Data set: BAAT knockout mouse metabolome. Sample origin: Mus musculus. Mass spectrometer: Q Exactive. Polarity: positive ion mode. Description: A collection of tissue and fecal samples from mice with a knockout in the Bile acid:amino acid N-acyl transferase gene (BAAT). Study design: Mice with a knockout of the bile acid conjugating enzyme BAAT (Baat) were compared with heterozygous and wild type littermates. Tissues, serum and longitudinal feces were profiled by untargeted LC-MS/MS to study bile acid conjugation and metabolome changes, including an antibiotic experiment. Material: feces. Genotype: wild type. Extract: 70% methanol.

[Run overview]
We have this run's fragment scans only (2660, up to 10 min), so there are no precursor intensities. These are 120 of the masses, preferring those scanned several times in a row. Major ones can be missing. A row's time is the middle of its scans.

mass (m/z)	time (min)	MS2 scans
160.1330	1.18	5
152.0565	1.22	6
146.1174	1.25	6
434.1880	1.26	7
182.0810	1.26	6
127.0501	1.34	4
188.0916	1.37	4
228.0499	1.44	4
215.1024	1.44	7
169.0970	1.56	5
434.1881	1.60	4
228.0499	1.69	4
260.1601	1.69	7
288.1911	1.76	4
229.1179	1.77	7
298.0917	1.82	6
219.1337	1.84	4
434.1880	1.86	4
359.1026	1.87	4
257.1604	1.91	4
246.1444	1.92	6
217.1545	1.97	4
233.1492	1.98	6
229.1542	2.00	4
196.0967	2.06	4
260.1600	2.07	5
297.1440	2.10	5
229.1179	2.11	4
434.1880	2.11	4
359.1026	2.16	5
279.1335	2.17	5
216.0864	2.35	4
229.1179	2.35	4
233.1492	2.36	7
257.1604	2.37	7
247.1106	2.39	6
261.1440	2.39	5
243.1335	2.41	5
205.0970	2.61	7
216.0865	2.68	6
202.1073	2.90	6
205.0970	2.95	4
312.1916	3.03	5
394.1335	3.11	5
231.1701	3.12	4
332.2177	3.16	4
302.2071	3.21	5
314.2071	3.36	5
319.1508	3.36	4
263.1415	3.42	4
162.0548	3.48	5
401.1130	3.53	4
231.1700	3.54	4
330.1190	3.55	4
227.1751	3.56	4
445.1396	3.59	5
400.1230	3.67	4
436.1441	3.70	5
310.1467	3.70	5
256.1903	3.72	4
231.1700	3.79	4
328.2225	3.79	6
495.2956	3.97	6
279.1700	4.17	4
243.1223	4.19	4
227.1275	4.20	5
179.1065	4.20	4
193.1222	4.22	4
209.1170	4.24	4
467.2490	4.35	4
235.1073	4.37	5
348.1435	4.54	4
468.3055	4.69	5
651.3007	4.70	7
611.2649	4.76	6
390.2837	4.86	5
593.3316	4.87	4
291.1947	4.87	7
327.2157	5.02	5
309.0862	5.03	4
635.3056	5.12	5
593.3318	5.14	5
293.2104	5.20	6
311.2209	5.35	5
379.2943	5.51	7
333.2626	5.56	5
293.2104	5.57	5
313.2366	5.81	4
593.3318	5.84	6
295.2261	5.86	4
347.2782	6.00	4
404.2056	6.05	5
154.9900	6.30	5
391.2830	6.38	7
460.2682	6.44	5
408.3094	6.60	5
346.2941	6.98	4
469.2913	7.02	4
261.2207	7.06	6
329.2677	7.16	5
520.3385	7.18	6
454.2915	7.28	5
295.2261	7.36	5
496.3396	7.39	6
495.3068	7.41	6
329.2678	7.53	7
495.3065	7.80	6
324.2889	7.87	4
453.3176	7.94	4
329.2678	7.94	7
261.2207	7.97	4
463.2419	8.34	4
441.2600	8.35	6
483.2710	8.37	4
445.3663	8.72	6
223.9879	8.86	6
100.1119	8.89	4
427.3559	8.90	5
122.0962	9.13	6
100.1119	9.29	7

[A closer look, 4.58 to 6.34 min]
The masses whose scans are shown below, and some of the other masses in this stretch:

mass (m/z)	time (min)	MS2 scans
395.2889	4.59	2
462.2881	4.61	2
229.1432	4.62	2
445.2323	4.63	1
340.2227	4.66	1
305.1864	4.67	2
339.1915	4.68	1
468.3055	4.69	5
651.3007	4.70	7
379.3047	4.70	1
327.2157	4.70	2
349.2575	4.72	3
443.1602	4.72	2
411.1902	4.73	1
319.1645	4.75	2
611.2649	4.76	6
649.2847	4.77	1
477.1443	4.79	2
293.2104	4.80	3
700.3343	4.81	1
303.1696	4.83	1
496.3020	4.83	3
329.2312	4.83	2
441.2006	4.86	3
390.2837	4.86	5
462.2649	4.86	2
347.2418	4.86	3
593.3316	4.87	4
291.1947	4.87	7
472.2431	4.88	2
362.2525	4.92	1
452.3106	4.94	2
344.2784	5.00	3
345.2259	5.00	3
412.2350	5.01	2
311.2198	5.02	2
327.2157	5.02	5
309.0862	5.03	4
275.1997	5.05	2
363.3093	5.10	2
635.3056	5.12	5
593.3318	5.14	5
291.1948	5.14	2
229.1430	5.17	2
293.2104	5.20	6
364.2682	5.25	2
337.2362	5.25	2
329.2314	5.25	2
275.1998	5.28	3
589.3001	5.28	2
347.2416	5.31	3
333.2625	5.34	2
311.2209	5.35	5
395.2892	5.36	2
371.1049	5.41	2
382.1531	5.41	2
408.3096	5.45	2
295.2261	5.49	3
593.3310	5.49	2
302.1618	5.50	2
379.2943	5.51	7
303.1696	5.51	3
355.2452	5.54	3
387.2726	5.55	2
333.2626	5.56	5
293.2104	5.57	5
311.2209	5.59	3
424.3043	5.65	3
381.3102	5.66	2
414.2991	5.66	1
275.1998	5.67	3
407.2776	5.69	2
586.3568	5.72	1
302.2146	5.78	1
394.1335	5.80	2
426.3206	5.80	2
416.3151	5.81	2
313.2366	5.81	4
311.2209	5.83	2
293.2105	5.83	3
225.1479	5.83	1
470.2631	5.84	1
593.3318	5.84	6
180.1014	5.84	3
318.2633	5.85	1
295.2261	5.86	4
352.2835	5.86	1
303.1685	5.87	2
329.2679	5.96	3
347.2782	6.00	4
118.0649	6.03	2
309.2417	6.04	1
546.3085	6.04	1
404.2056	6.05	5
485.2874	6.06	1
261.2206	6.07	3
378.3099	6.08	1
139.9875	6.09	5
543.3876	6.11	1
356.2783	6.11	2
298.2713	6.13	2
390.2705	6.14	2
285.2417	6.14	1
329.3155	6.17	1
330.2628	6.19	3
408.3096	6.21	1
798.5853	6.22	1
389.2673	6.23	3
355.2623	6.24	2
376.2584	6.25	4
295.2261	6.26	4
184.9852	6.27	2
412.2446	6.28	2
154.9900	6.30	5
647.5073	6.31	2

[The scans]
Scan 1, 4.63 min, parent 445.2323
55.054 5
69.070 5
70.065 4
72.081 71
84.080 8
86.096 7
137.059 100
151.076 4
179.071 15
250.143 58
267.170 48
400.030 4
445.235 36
Tentatively JBIR-94, COc1cc(CCC(=O)NCCCCNC(=O)CCc2ccc(O)c(OC)c2)ccc1O (C24H32N2O6, [M+H]+). Estimated probability 0.67. Class: Phenols.
Possible structures for C24H32N2O6 [M+H]+ (probability):
  0.67 JBIR-94, COc1cc(CCC(=O)NCCCCNC(=O)CCc2ccc(O)c(OC)c2)ccc1O
  0.33 none of these
Peak formulas, by exact mass:
  445.235: C24H33N2O6+ precursor
  267.170: C14H23N2O3+
  250.143: C14H20NO3+
  179.071: C10H11O3+
  137.059: C8H9O2+
  86.096: C5H12N+
  84.080: C5H10N+
  72.081: C4H10N+
  70.065: C4H8N+
  69.070: C5H9+
  55.054: C4H7+

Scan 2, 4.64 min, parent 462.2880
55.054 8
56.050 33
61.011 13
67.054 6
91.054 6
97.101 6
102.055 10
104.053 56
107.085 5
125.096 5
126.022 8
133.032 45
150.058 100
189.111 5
Tentative composition C23H44NO6S+. Estimated probability 0.72.
Peak formulas, by exact mass:
  189.111: C9H17O4+
  150.058: C5H12NO2S+
  133.032: C5H9O2S+
  126.022: C2H8NO3S+
  125.096: C8H13O+
  107.085: C8H11+
  104.053: C4H10NS+
  102.055: C4H8NO2+
  97.101: C7H13+
  91.054: C7H7+
  67.054: C5H7+
  61.011: C2H5S+
  56.050: C3H6N+
  55.054: C4H7+

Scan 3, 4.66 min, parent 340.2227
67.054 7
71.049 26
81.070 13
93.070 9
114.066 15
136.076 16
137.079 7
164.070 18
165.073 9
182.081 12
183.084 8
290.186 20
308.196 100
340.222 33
Tentative composition C17H30N3O4+. Another ion of the same compound would help confirm this. Estimated probability 0.61.
Peak formulas, by exact mass:
  340.222: C17H30N3O4+ precursor
  308.196: C16H26N3O3+ (CH4O lost)
  290.186: C16H24N3O2+
  182.081: C9H12NO3+
  164.070: C9H10NO2+
  136.076: C8H10NO+
  114.066: C4H8N3O+
  93.070: C7H9+
  81.070: C6H9+
  71.049: C4H7O+
  67.054: C5H7+

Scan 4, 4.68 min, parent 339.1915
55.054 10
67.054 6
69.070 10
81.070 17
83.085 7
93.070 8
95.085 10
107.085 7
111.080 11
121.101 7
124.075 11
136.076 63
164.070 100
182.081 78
Tentative composition C17H27N2O5+. Another ion of the same compound would help confirm this. Estimated probability 0.66.
Peak formulas, by exact mass:
  182.081: C9H12NO3+
  164.070: C9H10NO2+
  136.076: C8H10NO+
  124.075: C7H10NO+
  121.101: C9H13+
  111.080: C7H11O+
  107.085: C8H11+
  95.085: C7H11+
  93.070: C7H9+
  83.085: C6H11+
  81.070: C6H9+
  69.070: C5H9+
  67.054: C5H7+
  55.054: C4H7+

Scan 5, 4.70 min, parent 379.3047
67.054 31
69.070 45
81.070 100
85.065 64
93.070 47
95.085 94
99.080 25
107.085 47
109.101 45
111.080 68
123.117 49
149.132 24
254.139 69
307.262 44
By mass alone: 149.132 C11H17+, 123.117 C9H15+, 111.080 C7H11O+, 109.101 C8H13+, 107.085 C8H11+, 99.080 C6H11O+, 95.085 C7H11+, 93.070 C7H9+, 85.065 C5H9O+, 81.070 C6H9+, 69.070 C5H9+, 67.054 C5H7+.

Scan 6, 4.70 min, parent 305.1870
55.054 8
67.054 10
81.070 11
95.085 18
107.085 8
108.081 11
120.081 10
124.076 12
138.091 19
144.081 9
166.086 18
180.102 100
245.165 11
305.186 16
Precursor loses C2H4O2 to 245.165. By mass alone: 166.086 C9H12NO2+, 144.081 C10H10N+, 138.091 C8H12NO+, 124.076 C7H10NO+, 120.081 C8H10N+, 108.081 C7H10N+, 107.085 C8H11+, 95.085 C7H11+, 81.070 C6H9+, 67.054 C5H7+, 55.054 C4H7+.

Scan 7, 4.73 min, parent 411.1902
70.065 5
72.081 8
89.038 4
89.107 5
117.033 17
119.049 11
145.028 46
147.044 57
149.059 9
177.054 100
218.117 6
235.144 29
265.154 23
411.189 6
[M+H]+ of C23H26N2O5, probably COc1cc(C=CC(=O)NCCCCNC(=O)C=Cc2ccc(O)cc2)ccc1O. Estimated probability 0.73. Class: Cinnamic acids and derivatives.
Possible structures for C23H26N2O5 [M+H]+ (probability):
  0.73 COc1cc(C=CC(=O)NCCCCNC(=O)C=Cc2ccc(O)cc2)ccc1O
  0.04 Coumaroyl feruloylputrescine, COc1cc(C=CC(=O)N(CCCCN)C(=O)C=Cc2ccc(O)cc2)ccc1O
  0.23 none of these
Peak formulas, by exact mass:
  411.189: C23H27N2O5+ precursor
  265.154: C14H21N2O3+
  235.144: C13H19N2O2+ (*NCCCCNC(=O)C=Cc1ccc(O)cc1)
  218.117: C13H16NO2+ (*CCCCNC(=O)C=Cc1ccc(O)cc1)
  177.054: C10H9O3+ feruloyl acylium
  149.059: C9H9O2+
  147.044: C9H7O2+ coumaroyl acylium
  145.028: C9H5O2+
  119.049: C8H7O+ (*C=Cc1ccc(O)cc1)
  117.033: C8H5O+
  89.107: C4H13N2+
  89.038: C7H5+
  72.081: C4H10N+
  70.065: C4H8N+

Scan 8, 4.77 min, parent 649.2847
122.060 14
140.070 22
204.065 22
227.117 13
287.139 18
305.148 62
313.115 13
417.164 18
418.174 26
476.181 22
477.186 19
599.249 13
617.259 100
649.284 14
Tentative composition C34H41N4O9+. Estimated probability 0.71.
Peak formulas, by exact mass:
  649.284: C34H41N4O9+ precursor
  617.259: C33H37N4O8+ (CH4O lost)
  599.249: C33H35N4O7+
  477.186: C23H29N2O9+
  476.181: C26H26N3O6+
  418.174: C24H24N3O4+
  417.164: C21H25N2O7+
  313.115: C14H19NO7+•
  305.148: C16H21N2O4+
  287.139: C16H19N2O3+
  227.117: C14H15N2O+
  204.065: C11H10NO3+
  140.070: C7H10NO2+
  122.060: C7H8NO+

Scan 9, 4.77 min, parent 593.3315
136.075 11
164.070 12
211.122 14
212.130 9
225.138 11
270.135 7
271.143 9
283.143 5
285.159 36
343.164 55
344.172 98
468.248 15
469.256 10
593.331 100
C33H45N4O6+; most likely C33H44N4O6 as [M+H]+. No structure assigned. Estimated probability 0.74. Class: Tetrapyrroles and derivatives.
Possible structures for C33H44N4O6 [M+H]+ (probability):
  0.17 CCC1=C(C)C(CC2=NC(=Cc3[nH]c(CC4NC(=O)C(C)C4CC)c(C)c3CCC(=O)O)C(CCC(=O)O)=C2C)NC1=O (in silico)
  0.83 none of these
Peak formulas, by exact mass:
  593.331: C33H45N4O6+ precursor
  468.248: C26H34N3O5+
  344.172: C19H24N2O4+•
  343.164: C19H23N2O4+
  285.159: C17H21N2O2+
  283.143: C17H19N2O2+
  271.143: C16H19N2O2+
  225.138: C15H17N2+
  211.122: C14H15N2+
  164.070: C9H10NO2+
  136.075: C8H10NO+

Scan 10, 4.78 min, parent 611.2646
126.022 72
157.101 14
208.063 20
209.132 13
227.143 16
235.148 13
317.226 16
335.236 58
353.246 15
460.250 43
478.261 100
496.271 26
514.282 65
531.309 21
C26H47N2O10S2+; most likely C26H43NO10S2 as [M+NH4]+. No structure assigned. Estimated probability 0.85.
Possible structures for C26H43NO10S2 [M+NH4]+ (probability):
  0.06 CC(CCC(=O)NCCS(=O)(=O)O)C1CCC2C3C(=O)CC4CC(OS(=O)(=O)O)CCC4(C)C3CC(O)C12C (in silico)
  0.04 CC(CCC(=O)NCCS(=O)(=O)O)C1CCC2C3C(OS(=O)(=O)O)CC4CC(=O)CCC4(C)C3CC(O)C12C (in silico)
  0.90 none of these
Peak formulas, by exact mass:
  531.309: C26H47N2O7S+ (SO3 lost)
  514.282: C26H44NO7S+ (H3NO3S lost)
  460.250: C23H40O7S+•
  227.143: C16H19O+
  208.063: C7H14NO4S+
  157.101: C12H13+
  126.022: C2H8NO3S+

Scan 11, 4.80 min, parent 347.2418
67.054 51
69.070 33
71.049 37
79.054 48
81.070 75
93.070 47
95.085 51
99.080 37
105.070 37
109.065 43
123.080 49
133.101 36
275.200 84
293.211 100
A weak lead: FA 18:1;O4, C18H34O6, [M+H]+. Estimated probability 0.51.
Peak formulas, by exact mass:
  293.211: C18H29O3+ (3 H2O lost)
  275.200: C18H27O2+
  133.101: C10H13+
  123.080: C8H11O+
  109.065: C7H9O+
  105.070: C8H9+
  99.080: C6H11O+
  95.085: C7H11+
  93.070: C7H9+
  81.070: C6H9+
  79.054: C6H7+
  71.049: C4H7O+
  69.070: C5H9+
  67.054: C5H7+

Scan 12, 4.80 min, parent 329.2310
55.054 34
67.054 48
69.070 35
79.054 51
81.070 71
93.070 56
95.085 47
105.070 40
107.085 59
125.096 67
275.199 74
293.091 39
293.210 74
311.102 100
Precursor loses 2 H2O to 293.210, 3 H2O to 275.199. By mass alone: 125.096 C8H13O+, 107.085 C8H11+, 105.070 C8H9+, 95.085 C7H11+, 93.070 C7H9+, 81.070 C6H9+, 79.054 C6H7+, 69.070 C5H9+, 67.054 C5H7+, 55.054 C4H7+.

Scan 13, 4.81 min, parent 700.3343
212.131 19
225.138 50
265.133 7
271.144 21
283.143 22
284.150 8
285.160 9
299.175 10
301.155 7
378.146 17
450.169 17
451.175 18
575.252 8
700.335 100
No annotation.

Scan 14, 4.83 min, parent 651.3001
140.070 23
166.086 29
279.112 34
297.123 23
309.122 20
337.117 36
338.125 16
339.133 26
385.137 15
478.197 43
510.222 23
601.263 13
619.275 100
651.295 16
C34H43N4O9+; most likely C34H42N4O9 as [M+H]+. No structure assigned. Estimated probability 0.80. Class: Tetrapyrroles and derivatives.
Possible structures for C34H42N4O9 [M+H]+ (probability):
  0.06 COC(=O)C1C(=O)c2c([nH]c(CC3NC(=O)C(C)=C3CCO)c2C)C1c1[nH]c(CC2NC(=O)C(CCO)=C2C)c(C)c1CCC(=O)O (in silico)
  0.04 COC(=O)C1C(=O)c2c([nH]c(Cc3[nH]c(C=O)c(C)c3CCO)c2C)C1c1[nH]c(CC2NC(=O)C(CO)C2C)c(C)c1CCC(=O)O (in silico)
  0.90 none of these
Peak formulas, by exact mass:
  651.295: C34H43N4O9+ precursor
  619.275: C33H39N4O8+ (CH4O lost)
  601.263: C33H37N4O7+
  510.222: C27H32N3O7+
  478.197: C26H28N3O6+
  385.137: C17H23NO9+•
  339.133: C19H19N2O4+
  338.125: C19H18N2O4+•
  337.117: C19H17N2O4+
  309.122: C18H17N2O3+
  297.123: C17H17N2O3+
  279.112: C17H15N2O2+
  166.086: C9H12NO2+
  140.070: C7H10NO2+

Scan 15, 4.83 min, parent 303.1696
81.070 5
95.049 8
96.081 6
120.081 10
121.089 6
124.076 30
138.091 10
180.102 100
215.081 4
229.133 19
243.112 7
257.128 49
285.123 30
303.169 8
Tentative composition C17H23N2O3+. Possibly formed in the source. Estimated probability 0.75.
Peak formulas, by exact mass:
  303.169: C17H23N2O3+ precursor
  257.128: C15H17N2O2+ (C2H6O lost)
  243.112: C14H15N2O2+ (C3H8O lost)
  229.133: C14H17N2O+ (C3H6O2 lost)
  215.081: C12H11N2O2+ (C5H12O lost)
  180.102: C10H14NO2+
  138.091: C8H12NO+
  124.076: C7H10NO+
  120.081: C8H10N+
  96.081: C6H10N+
  95.049: C6H7O+
  81.070: C6H9+

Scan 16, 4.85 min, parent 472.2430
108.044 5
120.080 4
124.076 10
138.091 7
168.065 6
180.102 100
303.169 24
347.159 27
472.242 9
Tentative composition C25H34N3O6+. Another ion of the same compound would help confirm this. Estimated probability 0.78.
Peak formulas, by exact mass:
  472.242: C25H34N3O6+ precursor
  347.159: C18H23N2O5+
  303.169: C17H23N2O3+
  180.102: C10H14NO2+
  168.065: C8H10NO3+
  138.091: C8H12NO+
  124.076: C7H10NO+
  120.080: C8H10N+
  108.044: C6H6NO+

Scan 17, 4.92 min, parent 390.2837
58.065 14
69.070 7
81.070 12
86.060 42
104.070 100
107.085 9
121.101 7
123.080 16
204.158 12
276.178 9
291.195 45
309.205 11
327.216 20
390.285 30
Tentative composition C20H40NO6+. This scan alone may not settle the call. Estimated probability 0.73.
Peak formulas, by exact mass:
  390.285: C20H40NO6+ precursor
  327.216: C18H31O5+
  309.205: C18H29O4+
  291.195: C18H27O3+
  204.158: C10H22NO3+
  123.080: C8H11O+
  121.101: C9H13+
  107.085: C8H11+
  104.070: C4H10NO2+
  86.060: C4H8NO+
  81.070: C6H9+
  69.070: C5H9+
  58.065: C3H8N+

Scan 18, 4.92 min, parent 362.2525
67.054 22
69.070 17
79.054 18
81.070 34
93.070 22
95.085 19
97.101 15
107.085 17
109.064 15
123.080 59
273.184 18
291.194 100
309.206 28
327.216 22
C18H36NO6+; most likely C18H32O6 as [M+NH4]+. No structure assigned. Estimated probability 1.00.
Possible structures for C18H32O6 [M+NH4]+ (probability):
  0.12 delta14-10-PhytoF, CCC(O)C=CC1OC(C(O)CCCCCCCC(=O)O)CC1O
  0.06 delta14-9-PhytoF, CCC(O)C=CC(O)C1CC(O)C(CCCCCCCC(=O)O)O1
  0.06 FA 18:2+4O, CCC(O)C1CC(O)C(C=CC(O)CCCCCCCC(=O)O)O1
  0.05 delta10-13-PhytoF, CCC1OC(C(O)C=CC(O)CCCCCCCC(=O)O)CC1O
  0.71 none of these
Peak formulas, by exact mass:
  327.216: C18H31O5+ (H2O + NH3 lost)
  309.206: C18H29O4+ (2 H2O + NH3 lost)
  291.194: C18H27O3+
  273.184: C18H25O2+
  123.080: C8H11O+
  109.064: C7H9O+
  107.085: C8H11+
  97.101: C7H13+
  95.085: C7H11+
  93.070: C7H9+
  81.070: C6H9+
  79.054: C6H7+
  69.070: C5H9+
  67.054: C5H7+

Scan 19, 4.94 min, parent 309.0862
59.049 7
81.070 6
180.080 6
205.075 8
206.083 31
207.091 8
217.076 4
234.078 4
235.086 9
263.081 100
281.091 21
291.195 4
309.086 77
[M+H]+ of C17H12N2O4, probably Flazin, O=C(O)c1cc2c([nH]c3ccccc32)c(-c2ccc(CO)o2)n1. Estimated probability 0.72. Class: Harmala alkaloids.
Possible structures for C17H12N2O4 [M+H]+ (probability):
  0.72 Flazin, O=C(O)c1cc2c([nH]c3ccccc32)c(-c2ccc(CO)o2)n1
  0.28 none of these
Peak formulas, by exact mass:
  309.086: C17H13N2O4+ precursor
  281.091: C16H13N2O3+ (CO lost)
  263.081: C16H11N2O2+ (CH2O2 lost)
  235.086: C15H11N2O+ (C2H2O3 lost)
  217.076: C15H9N2+ (C2H4O4 lost)
  207.091: C14H11N2+
  206.083: C14H10N2+•
  205.075: C14H9N2+
  180.080: C13H10N+

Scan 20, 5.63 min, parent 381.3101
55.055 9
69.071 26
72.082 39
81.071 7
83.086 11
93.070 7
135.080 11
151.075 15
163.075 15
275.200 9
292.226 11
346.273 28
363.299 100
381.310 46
Tentative composition C22H41N2O3+. Estimated probability 0.56.
Peak formulas, by exact mass:
  381.310: C22H41N2O3+ precursor
  363.299: C22H39N2O2+ (H2O lost)
  346.273: C22H36NO2+ (H2O + NH3 lost)
  292.226: C18H30NO2+ (C4H11NO lost)
  163.075: C10H11O2+
  151.075: C9H11O2+
  135.080: C9H11O+
  93.070: C7H9+
  72.082: C4H10N+

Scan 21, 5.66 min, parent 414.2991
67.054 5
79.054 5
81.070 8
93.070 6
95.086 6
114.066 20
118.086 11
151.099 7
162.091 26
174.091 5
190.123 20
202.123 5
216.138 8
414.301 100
Tentative composition C26H40NO3+. Estimated probability 0.54.
Peak formulas, by exact mass:
  414.301: C26H40NO3+ precursor
  216.138: C14H18NO+
  202.123: C13H16NO+
  190.123: C12H16NO+
  174.091: C11H12NO+
  162.091: C10H12NO+
  151.099: C9H13NO+•
  118.086: C5H12NO2+
  95.086: C7H11+
  93.070: C7H9+
  81.070: C6H9+
  79.054: C6H7+
  67.054: C5H7+

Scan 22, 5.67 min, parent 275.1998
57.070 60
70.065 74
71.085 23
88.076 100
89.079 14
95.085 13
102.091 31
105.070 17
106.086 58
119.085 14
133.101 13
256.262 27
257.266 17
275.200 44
By mass alone: 133.101 C10H13+, 119.085 C9H11+, 105.070 C8H9+, 95.085 C7H11+, 71.085 C5H11+, 70.065 C4H8N+, 57.070 C4H9+. Possible markers: 70.065 (proline immonium).

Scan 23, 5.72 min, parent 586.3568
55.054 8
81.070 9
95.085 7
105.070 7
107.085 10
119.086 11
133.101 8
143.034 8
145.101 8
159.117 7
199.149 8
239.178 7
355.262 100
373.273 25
Composition C30H52NO10+; not identified further. Much of the strong signal is not assigned to this ion.

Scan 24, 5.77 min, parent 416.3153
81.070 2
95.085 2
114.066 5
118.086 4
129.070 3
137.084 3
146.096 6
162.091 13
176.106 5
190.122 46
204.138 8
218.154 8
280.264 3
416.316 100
Tentative composition C26H42NO3+. This scan alone may not settle the call. Estimated probability 0.80.
Peak formulas, by exact mass:
  416.316: C26H42NO3+ precursor
  280.264: C18H34NO+
  218.154: C14H20NO+
  204.138: C13H18NO+
  190.122: C12H16NO+
  176.106: C11H14NO+
  162.091: C10H12NO+
  146.096: C10H12N+
  129.070: C10H9+
  118.086: C5H12NO2+
  95.085: C7H11+
  81.070: C6H9+

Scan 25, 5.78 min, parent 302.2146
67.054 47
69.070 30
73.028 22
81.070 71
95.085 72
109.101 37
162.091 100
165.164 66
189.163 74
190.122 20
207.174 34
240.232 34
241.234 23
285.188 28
Tentative composition C16H32NO2S+. Estimated probability 0.81.
Peak formulas, by exact mass:
  285.188: C16H29O2S+ (NH3 lost)
  240.232: C15H30NO+ (CH2OS lost)
  207.174: C14H23O+
  189.163: C14H21+
  165.164: C12H21+
  109.101: C8H13+
  95.085: C7H11+
  81.070: C6H9+
  73.028: C3H5O2+
  69.070: C5H9+
  67.054: C5H7+

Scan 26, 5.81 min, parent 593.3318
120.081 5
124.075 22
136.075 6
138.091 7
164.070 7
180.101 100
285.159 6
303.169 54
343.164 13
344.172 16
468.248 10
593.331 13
[M+H]+ of C33H44N4O6, probably Urobilinogen, CCC1=C(C)C(Cc2[nH]c(Cc3[nH]c(CC4NC(=O)C(C)=C4CC)c(C)c3CCC(=O)O)c(CCC(=O)O)c2C)NC1=O. Estimated probability 0.71. Class: Tetrapyrroles and derivatives.
Possible structures for C33H44N4O6 [M+H]+ (probability):
  0.71 Urobilinogen, CCC1=C(C)C(Cc2[nH]c(Cc3[nH]c(CC4NC(=O)C(C)=C4CC)c(C)c3CCC(=O)O)c(CCC(=O)O)c2C)NC1=O
  0.06 CCC1=C(C)C(Cc2[nH]c(Cc3[nH]c(CC4NC(=O)C(CC)=C4C)c(C)c3CCC(=O)O)c(CCC(=O)O)c2C)NC1=O
  0.23 none of these
Peak formulas, by exact mass:
  593.331: C33H45N4O6+ precursor
  468.248: C26H34N3O5+
  344.172: C19H24N2O4+•
  343.164: C19H23N2O4+
  303.169: C17H23N2O3+
  285.159: C17H21N2O2+
  180.101: C10H14NO2+
  164.070: C9H10NO2+
  138.091: C8H12NO+
  136.075: C8H10NO+
  124.075: C7H10NO+
  120.081: C8H10N+

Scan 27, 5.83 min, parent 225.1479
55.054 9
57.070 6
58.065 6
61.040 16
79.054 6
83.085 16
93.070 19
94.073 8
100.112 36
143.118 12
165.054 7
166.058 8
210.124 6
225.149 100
Tentative composition C13H21O3+. This scan alone may not settle the call.

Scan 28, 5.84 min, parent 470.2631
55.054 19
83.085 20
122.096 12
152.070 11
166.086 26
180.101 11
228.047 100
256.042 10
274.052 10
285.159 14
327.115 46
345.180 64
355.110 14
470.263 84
By mass alone: 152.070 C8H10NO2+, 122.096 C8H12N+, 83.085 C6H11+, 55.054 C4H7+.

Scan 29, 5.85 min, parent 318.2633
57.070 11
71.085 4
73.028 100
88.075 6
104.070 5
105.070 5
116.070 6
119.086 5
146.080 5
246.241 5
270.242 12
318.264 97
Tentative composition C17H36NO4+. Estimated probability 0.88.
Peak formulas, by exact mass:
  318.264: C17H36NO4+ precursor
  270.242: C16H32NO2+ (CH4O2 lost)
  146.080: C6H12NO3+
  119.086: C9H11+
  116.070: C5H10NO2+
  105.070: C8H9+
  104.070: C4H10NO2+
  88.075: C4H10NO+
  73.028: C3H5O2+
  71.085: C5H11+
  57.070: C4H9+

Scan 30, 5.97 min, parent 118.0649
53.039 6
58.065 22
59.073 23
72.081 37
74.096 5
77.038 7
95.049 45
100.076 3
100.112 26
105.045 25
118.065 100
Composition C8H8N+; not identified further.

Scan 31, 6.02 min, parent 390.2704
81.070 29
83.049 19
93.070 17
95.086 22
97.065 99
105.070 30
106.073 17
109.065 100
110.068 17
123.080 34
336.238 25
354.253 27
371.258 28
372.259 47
Tentative composition C24H37O4+. Estimated probability 0.89. Class: Steroids and steroid derivatives. What was isolated is the M+1 isotope of that ion.

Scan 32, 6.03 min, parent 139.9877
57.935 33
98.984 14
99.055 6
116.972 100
Reads as inorganic or metal-containing ion. Estimated probability 0.80.

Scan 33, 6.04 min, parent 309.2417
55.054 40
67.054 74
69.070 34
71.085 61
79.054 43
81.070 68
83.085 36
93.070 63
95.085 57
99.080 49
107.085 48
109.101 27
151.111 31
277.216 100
A weak lead: FA 18:3;O methyl ester, C19H32O3, [M+H]+. Estimated probability 0.64.
Peak formulas, by exact mass:
  277.216: C18H29O2+ (CH4O lost)
  151.111: C10H15O+
  109.101: C8H13+
  107.085: C8H11+
  99.080: C6H11O+
  95.085: C7H11+
  93.070: C7H9+
  83.085: C6H11+
  81.070: C6H9+
  79.054: C6H7+
  71.085: C5H11+
  69.070: C5H9+
  67.054: C5H7+
  55.054: C4H7+

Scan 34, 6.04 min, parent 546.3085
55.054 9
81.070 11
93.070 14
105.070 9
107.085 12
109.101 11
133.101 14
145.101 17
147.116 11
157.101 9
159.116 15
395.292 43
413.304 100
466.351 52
Composition C27H48NO8S+; not identified further. Estimated probability 0.97. Class: Steroids and steroid derivatives.
Peak formulas, by exact mass:
  466.351: C27H48NO5+ (SO3 lost)
  159.116: C12H15+
  157.101: C12H13+
  147.116: C11H15+
  145.101: C11H13+
  133.101: C10H13+
  109.101: C8H13+
  107.085: C8H11+
  105.070: C8H9+
  93.070: C7H9+
  81.070: C6H9+
  55.054: C4H7+

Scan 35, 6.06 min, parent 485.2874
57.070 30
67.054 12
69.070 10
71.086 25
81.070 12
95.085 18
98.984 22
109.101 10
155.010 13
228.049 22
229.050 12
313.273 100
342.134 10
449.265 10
A weak lead: LPG 16:0, C22H45O9P, [M+H]+. Estimated probability 0.65.
Peak formulas, by exact mass:
  449.265: C22H42O7P+ (2 H2O lost)
  313.273: C19H37O3+
  155.010: C3H8O5P+
  109.101: C8H13+
  98.984: H4O4P+
  95.085: C7H11+
  81.070: C6H9+
  71.086: C5H11+
  69.070: C5H9+
  67.054: C5H7+
  57.070: C4H9+

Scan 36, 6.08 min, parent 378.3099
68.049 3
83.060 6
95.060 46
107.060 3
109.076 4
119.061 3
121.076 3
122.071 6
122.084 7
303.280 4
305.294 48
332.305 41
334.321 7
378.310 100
Tentative formulas, best first: C22H40N3O2+, score 0.68. Top candidate: [M+H]+ of C22H39N3O2. Assuming C22H40N3O2+: fragment formulas: 334.321 C21H40N3+, 332.305 C21H38N3+, 305.294 C20H37N2+, 303.280 C20H35N2+, 122.071 C6H8N3+, 121.076 C7H9N2+, 119.061 C7H7N2+, 109.076 C6H9N2+, 107.060 C6H7N2+, 95.060 C5H7N2+, 83.060 C4H7N2+, 68.049 C4H6N+. Precursor loses CO2 to 334.321, CH2O2 to 332.305.

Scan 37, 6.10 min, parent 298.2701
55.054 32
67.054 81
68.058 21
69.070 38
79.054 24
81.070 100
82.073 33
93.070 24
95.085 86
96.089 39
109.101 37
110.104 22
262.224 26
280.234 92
By mass alone: 95.085 C7H11+, 93.070 C7H9+, 81.070 C6H9+, 79.054 C6H7+, 69.070 C5H9+, 67.054 C5H7+, 55.054 C4H7+.

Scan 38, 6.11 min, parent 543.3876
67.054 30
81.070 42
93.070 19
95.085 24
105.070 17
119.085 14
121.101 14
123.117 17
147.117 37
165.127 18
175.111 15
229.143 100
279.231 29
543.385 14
Tentative composition C30H55O8+. Estimated probability 0.78.
Peak formulas, by exact mass:
  543.385: C30H55O8+ precursor
  279.231: C18H31O2+
  229.143: C12H21O4+
  175.111: C12H15O+
  165.127: C11H17O+
  147.117: C11H15+
  123.117: C9H15+
  121.101: C9H13+
  119.085: C9H11+
  105.070: C8H9+
  95.085: C7H11+
  93.070: C7H9+
  81.070: C6H9+
  67.054: C5H7+

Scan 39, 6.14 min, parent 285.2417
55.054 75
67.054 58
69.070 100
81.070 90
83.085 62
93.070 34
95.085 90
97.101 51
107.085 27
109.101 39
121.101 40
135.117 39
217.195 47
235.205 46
Composition C17H33O3+; not identified further. Estimated probability 1.00. Class: Fatty Acyls.
Peak formulas, by exact mass:
  235.205: C16H27O+
  217.195: C16H25+
  135.117: C10H15+
  121.101: C9H13+
  109.101: C8H13+
  107.085: C8H11+
  97.101: C7H13+
  95.085: C7H11+
  93.070: C7H9+
  83.085: C6H11+
  81.070: C6H9+
  69.070: C5H9+
  67.054: C5H7+
  55.054: C4H7+

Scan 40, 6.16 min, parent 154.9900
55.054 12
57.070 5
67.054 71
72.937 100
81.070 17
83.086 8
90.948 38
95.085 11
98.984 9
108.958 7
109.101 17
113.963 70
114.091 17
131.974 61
Likely iron adduct ion: FeC4H7N2O+. Estimated probability 0.95.

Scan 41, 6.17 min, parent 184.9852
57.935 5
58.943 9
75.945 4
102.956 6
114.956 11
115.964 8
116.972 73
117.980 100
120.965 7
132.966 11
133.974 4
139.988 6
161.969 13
Reads as inorganic or metal-containing ion. Estimated probability 0.80.

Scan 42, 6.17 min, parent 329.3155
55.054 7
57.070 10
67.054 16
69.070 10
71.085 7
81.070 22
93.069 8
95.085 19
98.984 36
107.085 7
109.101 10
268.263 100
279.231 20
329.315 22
[M+H]+ of C19H40N2O2; a weak lead is N,N-dimethyl-3-(tetradecanoylamino)propan-1-amine oxide, CCCCCCCCCCCCCC(=O)NCCC[N+](C)(C)[O-] or something close to it. Estimated probability 0.65.
Peak formulas, by exact mass:
  329.315: C19H41N2O2+ precursor
  268.263: C17H34NO+ (C2H7NO lost)
  109.101: C8H13+
  107.085: C8H11+
  95.085: C7H11+
  93.069: C7H9+
  81.070: C6H9+
  71.085: C5H11+
  69.070: C5H9+
  67.054: C5H7+
  57.070: C4H9+
  55.054: C4H7+

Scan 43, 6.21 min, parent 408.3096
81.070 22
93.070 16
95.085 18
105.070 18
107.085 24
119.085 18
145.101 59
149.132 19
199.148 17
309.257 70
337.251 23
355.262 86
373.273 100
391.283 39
[M+NH4]+, C24H38O4, CC(CCC(=O)O)C1CCC2C3CCC4CC(O)CCC4(C)C3CC(=O)C12C, 12-Ketolithocholic acid [level 2]. Compound class: Lipids and lipid-like molecules / Steroids and steroid derivatives.
Peak formulas, by exact mass:
  391.283: C24H39O4+ (NH3 lost)
  373.273: C24H37O3+ (H2O + NH3 lost)
  355.262: C24H35O2+ (2 H2O + NH3 lost)
  337.251: C24H33O+
  309.257: C23H33+
  199.148: C15H19+
  149.132: C11H17+
  145.101: C11H13+
  119.085: C9H11+
  107.085: C8H11+
  105.070: C8H9+
  95.085: C7H11+
  93.070: C7H9+
  81.070: C6H9+

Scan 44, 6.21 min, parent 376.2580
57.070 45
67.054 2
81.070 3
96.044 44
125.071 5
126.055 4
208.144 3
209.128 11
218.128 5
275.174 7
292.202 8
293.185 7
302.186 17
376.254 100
Tentative formulas, best first: C21H34N3O3+, score 0.39. By mass alone: 126.055 C6H8NO2+, 125.071 C6H9N2O+, 96.044 C5H6NO+, 81.070 C6H9+, 57.070 C4H9+.

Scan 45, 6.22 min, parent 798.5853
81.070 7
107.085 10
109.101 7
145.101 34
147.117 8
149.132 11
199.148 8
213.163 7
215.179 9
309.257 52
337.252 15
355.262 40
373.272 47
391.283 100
Comes out with scan 43, and together they fit one molecule, C24H38O4, as [M+NH4]+ there and [2M+NH4]+ here. [2M+NH4]+ of C24H38O4; probably 12-Ketolithocholic acid, CC(CCC(=O)O)C1CCC2C3CCC4CC(O)CCC4(C)C3CC(=O)C12C or a near isomer. Estimated probability 0.78. Class: Steroids and steroid derivatives. Another ion of the same compound would help confirm this.
Peak formulas, by exact mass:
  391.283: C24H39O4+
  373.272: C24H37O3+
  355.262: C24H35O2+
  337.252: C24H33O+
  309.257: C23H33+
  215.179: C16H23+
  213.163: C16H21+
  199.148: C15H19+
  149.132: C11H17+
  147.117: C11H15+
  145.101: C11H13+
  109.101: C8H13+
  107.085: C8H11+
  81.070: C6H9+

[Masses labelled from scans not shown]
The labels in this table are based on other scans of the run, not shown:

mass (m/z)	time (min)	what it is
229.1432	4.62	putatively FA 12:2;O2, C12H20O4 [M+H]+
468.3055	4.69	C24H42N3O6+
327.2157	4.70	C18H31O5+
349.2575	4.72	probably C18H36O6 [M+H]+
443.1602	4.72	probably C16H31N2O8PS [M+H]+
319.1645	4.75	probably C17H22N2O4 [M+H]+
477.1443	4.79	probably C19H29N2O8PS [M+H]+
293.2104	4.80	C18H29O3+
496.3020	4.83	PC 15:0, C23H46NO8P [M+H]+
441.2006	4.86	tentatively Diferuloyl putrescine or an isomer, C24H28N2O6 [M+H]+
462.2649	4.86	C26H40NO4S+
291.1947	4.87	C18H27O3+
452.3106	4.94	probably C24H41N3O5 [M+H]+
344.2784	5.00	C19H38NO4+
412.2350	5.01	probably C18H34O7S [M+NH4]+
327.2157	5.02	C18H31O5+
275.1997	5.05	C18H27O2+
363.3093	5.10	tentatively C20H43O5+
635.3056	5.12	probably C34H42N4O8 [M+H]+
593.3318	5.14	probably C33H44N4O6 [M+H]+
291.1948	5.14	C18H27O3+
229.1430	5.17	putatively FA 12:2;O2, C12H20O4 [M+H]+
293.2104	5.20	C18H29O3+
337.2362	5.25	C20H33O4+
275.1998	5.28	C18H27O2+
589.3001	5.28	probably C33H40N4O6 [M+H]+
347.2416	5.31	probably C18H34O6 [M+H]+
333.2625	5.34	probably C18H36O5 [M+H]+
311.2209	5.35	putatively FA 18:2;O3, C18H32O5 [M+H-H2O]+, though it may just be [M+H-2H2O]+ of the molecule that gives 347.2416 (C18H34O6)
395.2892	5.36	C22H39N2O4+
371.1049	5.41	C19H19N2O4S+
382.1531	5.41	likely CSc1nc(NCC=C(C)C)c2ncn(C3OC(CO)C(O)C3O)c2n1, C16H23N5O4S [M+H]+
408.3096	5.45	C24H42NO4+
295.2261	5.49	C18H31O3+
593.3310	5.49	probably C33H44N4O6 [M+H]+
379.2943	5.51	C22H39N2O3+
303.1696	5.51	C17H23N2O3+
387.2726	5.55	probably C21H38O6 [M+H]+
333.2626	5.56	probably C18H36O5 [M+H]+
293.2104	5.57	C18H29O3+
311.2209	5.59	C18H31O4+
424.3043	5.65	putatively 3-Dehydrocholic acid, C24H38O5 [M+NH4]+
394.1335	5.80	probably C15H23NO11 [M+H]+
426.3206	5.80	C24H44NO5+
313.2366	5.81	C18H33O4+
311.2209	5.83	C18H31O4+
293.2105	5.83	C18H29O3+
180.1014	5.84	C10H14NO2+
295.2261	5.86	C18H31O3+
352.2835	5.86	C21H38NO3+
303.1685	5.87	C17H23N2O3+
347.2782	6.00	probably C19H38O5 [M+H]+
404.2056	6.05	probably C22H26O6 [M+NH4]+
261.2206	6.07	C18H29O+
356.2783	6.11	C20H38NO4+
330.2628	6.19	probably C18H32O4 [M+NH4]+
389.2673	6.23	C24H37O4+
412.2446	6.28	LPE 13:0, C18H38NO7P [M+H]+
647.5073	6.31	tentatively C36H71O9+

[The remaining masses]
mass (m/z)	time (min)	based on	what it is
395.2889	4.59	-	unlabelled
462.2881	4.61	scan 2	tentatively C23H44NO6S+
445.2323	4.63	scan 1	tentatively JBIR-94, C24H32N2O6 [M+H]+
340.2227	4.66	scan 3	tentatively C17H30N3O4+
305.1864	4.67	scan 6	unlabelled
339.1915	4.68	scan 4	tentatively C17H27N2O5+
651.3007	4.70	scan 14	probably C34H42N4O9 [M+H]+
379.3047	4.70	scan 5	unlabelled
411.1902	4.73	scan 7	likely COc1cc(C=CC(=O)NCCCCNC(=O)C=Cc2ccc(O)cc2)ccc1O, C23H26N2O5 [M+H]+
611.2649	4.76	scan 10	probably C26H43NO10S2 [M+NH4]+
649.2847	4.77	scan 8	tentatively C34H41N4O9+
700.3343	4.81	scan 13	unlabelled
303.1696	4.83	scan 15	tentatively C17H23N2O3+
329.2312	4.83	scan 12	unlabelled
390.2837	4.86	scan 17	tentatively C20H40NO6+
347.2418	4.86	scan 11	tentatively FA 18:1;O4, C18H34O6 [M+H]+
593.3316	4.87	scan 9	probably C33H44N4O6 [M+H]+
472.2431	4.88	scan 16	tentatively C25H34N3O6+
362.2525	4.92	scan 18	probably C18H32O6 [M+NH4]+
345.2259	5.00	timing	probably [M+H]+ of the molecule that gives 362.2525 (C18H32O6)
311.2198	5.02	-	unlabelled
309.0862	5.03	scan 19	likely Flazin, C17H12N2O4 [M+H]+
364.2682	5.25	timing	probably [M+NH4]+ of the molecule that gives 347.2416 (C18H34O6)
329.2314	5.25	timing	probably [M+H-H2O]+ of the molecule that gives 347.2416 (C18H34O6)
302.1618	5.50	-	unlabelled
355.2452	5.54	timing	probably [M+Na]+ of the molecule that gives 333.2626 (C18H36O5)
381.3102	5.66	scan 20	tentatively C22H41N2O3+
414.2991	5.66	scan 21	tentatively C26H40NO3+
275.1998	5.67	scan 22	unlabelled
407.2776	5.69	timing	probably [M+H]+ of the molecule that gives 424.3043 (putatively 3-Dehydrocholic acid)
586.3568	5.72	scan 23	probably C30H52NO10+ (the spectrum may be mixed)
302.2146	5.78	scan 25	tentatively C16H32NO2S+
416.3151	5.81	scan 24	tentatively C26H42NO3+
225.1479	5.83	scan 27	tentatively C13H21O3+
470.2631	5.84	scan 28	unlabelled
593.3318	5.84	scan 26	likely Urobilinogen, C33H44N4O6 [M+H]+
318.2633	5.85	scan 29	tentatively C17H36NO4+
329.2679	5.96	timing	probably [M+H-H2O]+ of the molecule that gives 347.2782 (C19H38O5)
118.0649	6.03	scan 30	probably C8H8N+
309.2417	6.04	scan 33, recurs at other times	tentatively FA 18:3;O methyl ester, C19H32O3 [M+H]+ (perhaps background, or a peak's tail)
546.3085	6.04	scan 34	C27H48NO8S+
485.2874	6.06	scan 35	tentatively LPG 16:0, C22H45O9P [M+H]+
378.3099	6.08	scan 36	unlabelled
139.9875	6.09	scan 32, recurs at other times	probably an inorganic or metal-containing ion (perhaps background, or a peak's tail)
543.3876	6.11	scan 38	tentatively C30H55O8+
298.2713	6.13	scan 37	unlabelled
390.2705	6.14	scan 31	perhaps an isotope peak of C24H37O4+
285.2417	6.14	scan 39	C17H33O3+
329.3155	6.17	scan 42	tentatively N,N-dimethyl-3-(tetradecanoylamino)propan-1-amine oxide or an isomer, C19H40N2O2 [M+H]+, usually a lab contaminant
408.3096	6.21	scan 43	putatively 12-Ketolithocholic acid, C24H38O4 [M+NH4]+
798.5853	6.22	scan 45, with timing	probably [2M+NH4]+ of the molecule that gives 408.3096 (putatively 12-Ketolithocholic acid)
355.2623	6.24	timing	probably [M+H-2H2O]+ of the molecule that gives 408.3096 (putatively 12-Ketolithocholic acid)
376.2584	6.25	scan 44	unlabelled
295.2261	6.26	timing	probably [M+H-H2O]+ of the molecule that gives 330.2628 (C18H32O4)
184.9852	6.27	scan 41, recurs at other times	probably an inorganic or metal-containing ion (perhaps background, or a peak's tail)
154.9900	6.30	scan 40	probably an iron adduct ion

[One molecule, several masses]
- At 4.92 min, 2 masses probably come from one molecule, C18H32O6: 362.2525 [M+NH4]+ and 345.2259 [M+H]+.
- At 5.31 min, 3 masses probably come from one molecule, C18H34O6: 347.2416 [M+H]+, 364.2682 [M+NH4]+ and 329.2314 [M+H-H2O]+.
- At 5.56 min, 2 masses probably come from one molecule, C18H36O5: 333.2626 [M+H]+ and 355.2452 [M+Na]+.
- At 5.65 min, 2 masses probably come from one molecule, putatively 3-Dehydrocholic acid (C24H38O5): 424.3043 [M+NH4]+ and 407.2776 [M+H]+.
- At 6.00 min, 2 masses probably come from one molecule, C19H38O5: 347.2782 [M+H]+ and 329.2679 [M+H-H2O]+.
- At 6.19 min, 2 masses probably come from one molecule, C18H32O4: 330.2628 [M+NH4]+ and 295.2261 [M+H-H2O]+.
- At 6.21 min, 3 masses probably come from one molecule, putatively 12-Ketolithocholic acid (C24H38O4): 408.3096 [M+NH4]+, 355.2623 [M+H-2H2O]+ and 798.5853 [2M+NH4]+.